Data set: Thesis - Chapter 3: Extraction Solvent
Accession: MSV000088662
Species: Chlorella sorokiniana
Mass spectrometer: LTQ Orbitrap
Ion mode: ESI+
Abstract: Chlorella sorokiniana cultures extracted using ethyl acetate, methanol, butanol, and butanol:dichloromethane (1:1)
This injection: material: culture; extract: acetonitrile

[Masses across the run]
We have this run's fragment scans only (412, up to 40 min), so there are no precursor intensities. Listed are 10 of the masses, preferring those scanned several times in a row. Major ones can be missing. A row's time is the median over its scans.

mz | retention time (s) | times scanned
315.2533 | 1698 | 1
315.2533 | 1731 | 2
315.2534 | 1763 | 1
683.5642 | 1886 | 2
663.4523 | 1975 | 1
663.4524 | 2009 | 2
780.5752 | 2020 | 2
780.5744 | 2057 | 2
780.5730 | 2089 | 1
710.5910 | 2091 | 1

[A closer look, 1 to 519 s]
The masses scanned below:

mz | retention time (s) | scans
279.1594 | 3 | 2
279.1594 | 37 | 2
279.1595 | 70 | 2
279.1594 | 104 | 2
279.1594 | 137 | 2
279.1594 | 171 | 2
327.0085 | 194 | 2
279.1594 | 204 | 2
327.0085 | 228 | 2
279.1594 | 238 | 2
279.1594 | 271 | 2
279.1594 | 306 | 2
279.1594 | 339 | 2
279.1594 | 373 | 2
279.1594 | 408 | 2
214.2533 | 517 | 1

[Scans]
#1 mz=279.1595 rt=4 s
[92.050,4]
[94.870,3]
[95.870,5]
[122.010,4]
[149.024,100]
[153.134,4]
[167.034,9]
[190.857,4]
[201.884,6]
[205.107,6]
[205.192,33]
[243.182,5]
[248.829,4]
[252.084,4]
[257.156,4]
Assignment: C16H23O4+; most likely C16H22O4 as [M+H]+. No structure assigned. This scan alone may not settle the call. Confidence 0.81.
Structure candidates for C16H22O4 [M+H]+, most likely first:
Dibutyl phthalate, CCCCOC(=O)c1ccccc1C(=O)OCCCC (13%)
2-O-butan-2-yl 1-O-butyl benzene-1,2-dicarboxylate, CCCCOC(=O)c1ccccc1C(=O)OC(C)CC (3%)
other (84%)
Annotated peaks:
149.024: C8H5O3+
167.034: C8H7O4+

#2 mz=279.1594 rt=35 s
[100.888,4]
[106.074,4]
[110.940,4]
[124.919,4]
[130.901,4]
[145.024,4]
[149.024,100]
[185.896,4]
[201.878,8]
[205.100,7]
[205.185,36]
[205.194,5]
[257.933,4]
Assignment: C16H23O4+; most likely C16H22O4 as [M+H]+. No structure assigned. Confidence 0.91. Likely class: Benzene and substituted derivatives. This scan alone may not settle the call.
Annotated peaks:
149.024: C8H5O3+

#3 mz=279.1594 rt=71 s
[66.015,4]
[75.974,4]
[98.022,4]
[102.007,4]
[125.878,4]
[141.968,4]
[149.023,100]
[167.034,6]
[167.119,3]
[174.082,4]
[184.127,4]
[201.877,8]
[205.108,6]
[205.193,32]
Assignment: C16H23O4+; most likely C16H22O4 as [M+H]+. No structure assigned. Confidence 0.92. Likely class: Benzene and substituted derivatives. This scan alone may not settle the call.
Annotated peaks:
149.023: C8H5O3+
167.034: C8H7O4+

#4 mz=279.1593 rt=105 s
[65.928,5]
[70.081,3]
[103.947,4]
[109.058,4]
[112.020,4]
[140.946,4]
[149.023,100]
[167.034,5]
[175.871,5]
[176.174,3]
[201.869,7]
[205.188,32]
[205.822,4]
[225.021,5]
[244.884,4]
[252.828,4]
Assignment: C16H23O4+; most likely C16H22O4 as [M+H]+. No structure assigned. This scan alone may not settle the call. Confidence 0.91.
Structure candidates for C16H22O4 [M+H]+, most likely first:
Dibutyl phthalate, CCCCOC(=O)c1ccccc1C(=O)OCCCC (28%)
Diisobutyl phthalate, CC(C)COC(=O)c1ccccc1C(=O)OCC(C)C (5%)
Dibutyl terephthalate, CCCCOC(=O)c1ccc(C(=O)OCCCC)cc1 (3%)
other (64%)
Annotated peaks:
149.023: C8H5O3+
167.034: C8H7O4+

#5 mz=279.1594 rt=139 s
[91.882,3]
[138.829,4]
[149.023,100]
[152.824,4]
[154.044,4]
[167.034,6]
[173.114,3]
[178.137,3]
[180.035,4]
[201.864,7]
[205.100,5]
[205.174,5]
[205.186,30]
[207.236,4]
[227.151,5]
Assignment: C16H23O4+; most likely C16H22O4 as [M+H]+. No structure assigned. This scan alone may not settle the call. Confidence 0.91.
Structure candidates for C16H22O4 [M+H]+, most likely first:
Dibutyl phthalate, CCCCOC(=O)c1ccccc1C(=O)OCCCC (28%)
Diisobutyl phthalate, CC(C)COC(=O)c1ccccc1C(=O)OCC(C)C (5%)
Dibutyl terephthalate, CCCCOC(=O)c1ccc(C(=O)OCCCC)cc1 (3%)
other (64%)
Annotated peaks:
149.023: C8H5O3+
167.034: C8H7O4+

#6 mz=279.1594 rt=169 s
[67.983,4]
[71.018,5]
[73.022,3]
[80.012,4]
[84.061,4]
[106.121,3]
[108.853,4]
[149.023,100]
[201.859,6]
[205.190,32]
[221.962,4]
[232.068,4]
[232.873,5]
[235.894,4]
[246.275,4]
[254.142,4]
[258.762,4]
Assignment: C16H23O4+; most likely C16H22O4 as [M+H]+. No structure assigned. This scan alone may not settle the call. Confidence 0.88.
Structure candidates for C16H22O4 [M+H]+, most likely first:
Dibutyl phthalate, CCCCOC(=O)c1ccccc1C(=O)OCCCC (25%)
Diisobutyl phthalate, CC(C)COC(=O)c1ccccc1C(=O)OCC(C)C (5%)
Dibutyl terephthalate, CCCCOC(=O)c1ccc(C(=O)OCCCC)cc1 (3%)
other (67%)
Annotated peaks:
149.023: C8H5O3+

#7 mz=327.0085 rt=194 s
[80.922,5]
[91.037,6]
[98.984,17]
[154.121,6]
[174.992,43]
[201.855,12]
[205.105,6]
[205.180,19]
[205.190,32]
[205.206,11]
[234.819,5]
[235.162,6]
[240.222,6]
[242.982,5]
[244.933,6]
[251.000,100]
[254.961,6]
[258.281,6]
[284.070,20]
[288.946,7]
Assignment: Composition C9H19Cl3O4P+; not identified further. This scan alone may not settle the call. Confidence 0.96.

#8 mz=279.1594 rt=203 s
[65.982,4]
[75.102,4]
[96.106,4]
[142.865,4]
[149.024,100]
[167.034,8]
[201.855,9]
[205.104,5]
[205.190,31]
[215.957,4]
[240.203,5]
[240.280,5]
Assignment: C16H23O4+; most likely C16H22O4 as [M+H]+. No structure assigned. Confidence 0.90. Likely class: Benzene and substituted derivatives. This scan alone may not settle the call.
Structure candidates for C16H22O4 [M+H]+, most likely first:
Dibutyl phthalate, CCCCOC(=O)c1ccccc1C(=O)OCCCC (27%)
Diisobutyl phthalate, CC(C)COC(=O)c1ccccc1C(=O)OCC(C)C (9%)
di-sec-butyl phthalate, CCC(C)OC(=O)c1ccccc1C(=O)OC(C)CC (3%)
MEHP, CCCCC(CC)COC(=O)c1ccccc1C(=O)O (3%)
other (58%)
Annotated peaks:
149.024: C8H5O3+
167.034: C8H7O4+

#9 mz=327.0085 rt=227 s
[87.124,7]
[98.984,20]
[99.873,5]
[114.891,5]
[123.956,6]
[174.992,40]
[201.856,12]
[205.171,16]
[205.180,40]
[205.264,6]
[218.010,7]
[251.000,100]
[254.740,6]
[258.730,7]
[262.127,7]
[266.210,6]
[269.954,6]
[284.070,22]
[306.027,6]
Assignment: Composition C9H19Cl3O4P+; not identified further. This scan alone may not settle the call. Confidence 0.92.

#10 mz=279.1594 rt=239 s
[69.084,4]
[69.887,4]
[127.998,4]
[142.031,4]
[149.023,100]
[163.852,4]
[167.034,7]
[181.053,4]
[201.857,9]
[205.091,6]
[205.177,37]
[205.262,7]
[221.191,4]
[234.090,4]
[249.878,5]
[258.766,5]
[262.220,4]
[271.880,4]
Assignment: C16H23O4+; most likely C16H22O4 as [M+H]+. No structure assigned. Confidence 0.75. Likely class: Benzene and substituted derivatives. This scan alone may not settle the call.
Structure candidates for C16H22O4 [M+H]+, most likely first:
Dibutyl phthalate, CCCCOC(=O)c1ccccc1C(=O)OCCCC (9%)
Diisobutyl phthalate, CC(C)COC(=O)c1ccccc1C(=O)OCC(C)C (3%)
other (88%)
Annotated peaks:
149.023: C8H5O3+
167.034: C8H7O4+

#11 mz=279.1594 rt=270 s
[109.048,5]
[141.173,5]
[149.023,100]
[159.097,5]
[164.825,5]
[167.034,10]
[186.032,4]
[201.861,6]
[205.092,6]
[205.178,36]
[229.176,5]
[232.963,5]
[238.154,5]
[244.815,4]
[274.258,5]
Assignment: C16H23O4+; most likely C16H22O4 as [M+H]+. No structure assigned. Confidence 0.85. Likely class: Benzene and substituted derivatives. This scan alone may not settle the call.
Structure candidates for C16H22O4 [M+H]+, most likely first:
Dibutyl phthalate, CCCCOC(=O)c1ccccc1C(=O)OCCCC (25%)
Diisobutyl phthalate, CC(C)COC(=O)c1ccccc1C(=O)OCC(C)C (8%)
di-sec-butyl phthalate, CCC(C)OC(=O)c1ccccc1C(=O)OC(C)CC (3%)
MEHP, CCCCC(CC)COC(=O)c1ccccc1C(=O)O (3%)
other (61%)
Annotated peaks:
149.023: C8H5O3+
167.034: C8H7O4+

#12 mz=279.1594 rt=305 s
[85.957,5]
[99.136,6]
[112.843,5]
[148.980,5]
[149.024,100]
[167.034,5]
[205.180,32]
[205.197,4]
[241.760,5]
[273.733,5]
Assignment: C16H23O4+; most likely C16H22O4 as [M+H]+. No structure assigned. Confidence 0.96. Likely class: Benzene and substituted derivatives.
Structure candidates for C16H22O4 [M+H]+, most likely first:
Dibutyl phthalate, CCCCOC(=O)c1ccccc1C(=O)OCCCC (28%)
Diisobutyl phthalate, CC(C)COC(=O)c1ccccc1C(=O)OCC(C)C (5%)
Dibutyl terephthalate, CCCCOC(=O)c1ccc(C(=O)OCCCC)cc1 (4%)
other (63%)
Annotated peaks:
149.024: C8H5O3+
167.034: C8H7O4+

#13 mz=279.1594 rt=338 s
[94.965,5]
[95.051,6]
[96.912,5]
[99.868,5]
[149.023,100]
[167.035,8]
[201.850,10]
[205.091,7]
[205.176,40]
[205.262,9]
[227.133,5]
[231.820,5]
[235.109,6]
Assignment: C16H23O4+; most likely C16H22O4 as [M+H]+. No structure assigned. Confidence 0.84. Likely class: Benzene and substituted derivatives. This scan alone may not settle the call.
Structure candidates for C16H22O4 [M+H]+, most likely first:
Dibutyl phthalate, CCCCOC(=O)c1ccccc1C(=O)OCCCC (19%)
Diisobutyl phthalate, CC(C)COC(=O)c1ccccc1C(=O)OCC(C)C (4%)
Octyl hydrogen phthalate, CCCCCCCCOC(=O)c1ccccc1C(=O)O (3%)
other (74%)
Annotated peaks:
149.023: C8H5O3+
167.035: C8H7O4+

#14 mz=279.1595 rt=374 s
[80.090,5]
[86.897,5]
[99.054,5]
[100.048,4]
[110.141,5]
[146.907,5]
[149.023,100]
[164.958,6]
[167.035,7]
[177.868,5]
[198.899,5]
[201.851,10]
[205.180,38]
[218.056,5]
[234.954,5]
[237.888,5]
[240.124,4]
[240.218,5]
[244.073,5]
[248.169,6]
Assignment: Ion formula probably C16H23O4+. Confidence 0.76. Likely class: Benzene and substituted derivatives. This scan alone may not settle the call.
Structure candidates for C16H22O4 [M+H]+, most likely first:
Dibutyl phthalate, CCCCOC(=O)c1ccccc1C(=O)OCCCC (22%)
other (78%)
Annotated peaks:
149.023: C8H5O3+
167.035: C8H7O4+

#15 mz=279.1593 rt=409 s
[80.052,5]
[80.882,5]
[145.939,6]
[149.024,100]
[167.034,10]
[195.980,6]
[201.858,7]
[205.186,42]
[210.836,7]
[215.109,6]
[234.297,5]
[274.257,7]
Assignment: C16H23O4+; most likely C16H22O4 as [M+H]+. No structure assigned. Confidence 0.90. Likely class: Benzene and substituted derivatives. This scan alone may not settle the call.
Structure candidates for C16H22O4 [M+H]+, most likely first:
Dibutyl phthalate, CCCCOC(=O)c1ccccc1C(=O)OCCCC (25%)
Diisobutyl phthalate, CC(C)COC(=O)c1ccccc1C(=O)OCC(C)C (5%)
Dibutyl terephthalate, CCCCOC(=O)c1ccc(C(=O)OCCCC)cc1 (3%)
other (67%)
Annotated peaks:
149.024: C8H5O3+
167.034: C8H7O4+

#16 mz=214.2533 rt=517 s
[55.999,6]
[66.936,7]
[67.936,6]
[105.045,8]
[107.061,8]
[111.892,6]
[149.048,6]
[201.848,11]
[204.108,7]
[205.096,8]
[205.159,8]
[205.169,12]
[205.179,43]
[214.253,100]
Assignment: Unassigned.

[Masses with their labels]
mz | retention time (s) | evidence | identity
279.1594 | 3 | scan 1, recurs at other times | probably C16H22O4 [M+H]+ (perhaps background, or a peak's tail)
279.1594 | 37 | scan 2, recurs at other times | probably C16H22O4 [M+H]+ (perhaps background, or a peak's tail)
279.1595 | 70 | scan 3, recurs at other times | probably C16H22O4 [M+H]+ (perhaps background, or a peak's tail)
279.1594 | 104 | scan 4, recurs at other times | probably C16H22O4 [M+H]+ (perhaps background, or a peak's tail)
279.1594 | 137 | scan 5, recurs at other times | probably C16H22O4 [M+H]+ (perhaps background, or a peak's tail)
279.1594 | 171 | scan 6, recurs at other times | probably C16H22O4 [M+H]+ (perhaps background, or a peak's tail)
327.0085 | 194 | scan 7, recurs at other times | probably C9H19Cl3O4P+ (perhaps background, or a peak's tail)
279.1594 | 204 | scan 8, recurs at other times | probably C16H22O4 [M+H]+ (perhaps background, or a peak's tail)
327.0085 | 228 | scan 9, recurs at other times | probably C9H19Cl3O4P+ (perhaps background, or a peak's tail)
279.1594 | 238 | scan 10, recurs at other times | probably C16H22O4 [M+H]+ (perhaps background, or a peak's tail)
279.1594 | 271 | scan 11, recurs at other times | probably C16H22O4 [M+H]+ (perhaps background, or a peak's tail)
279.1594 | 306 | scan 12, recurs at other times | probably C16H22O4 [M+H]+ (perhaps background, or a peak's tail)
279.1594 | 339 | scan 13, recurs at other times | probably C16H22O4 [M+H]+ (perhaps background, or a peak's tail)
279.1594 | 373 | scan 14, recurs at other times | tentatively C16H23O4+ (perhaps background, or a peak's tail)
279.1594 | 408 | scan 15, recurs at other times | probably C16H22O4 [M+H]+ (perhaps background, or a peak's tail)
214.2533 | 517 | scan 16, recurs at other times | unassigned (perhaps background, or a peak's tail)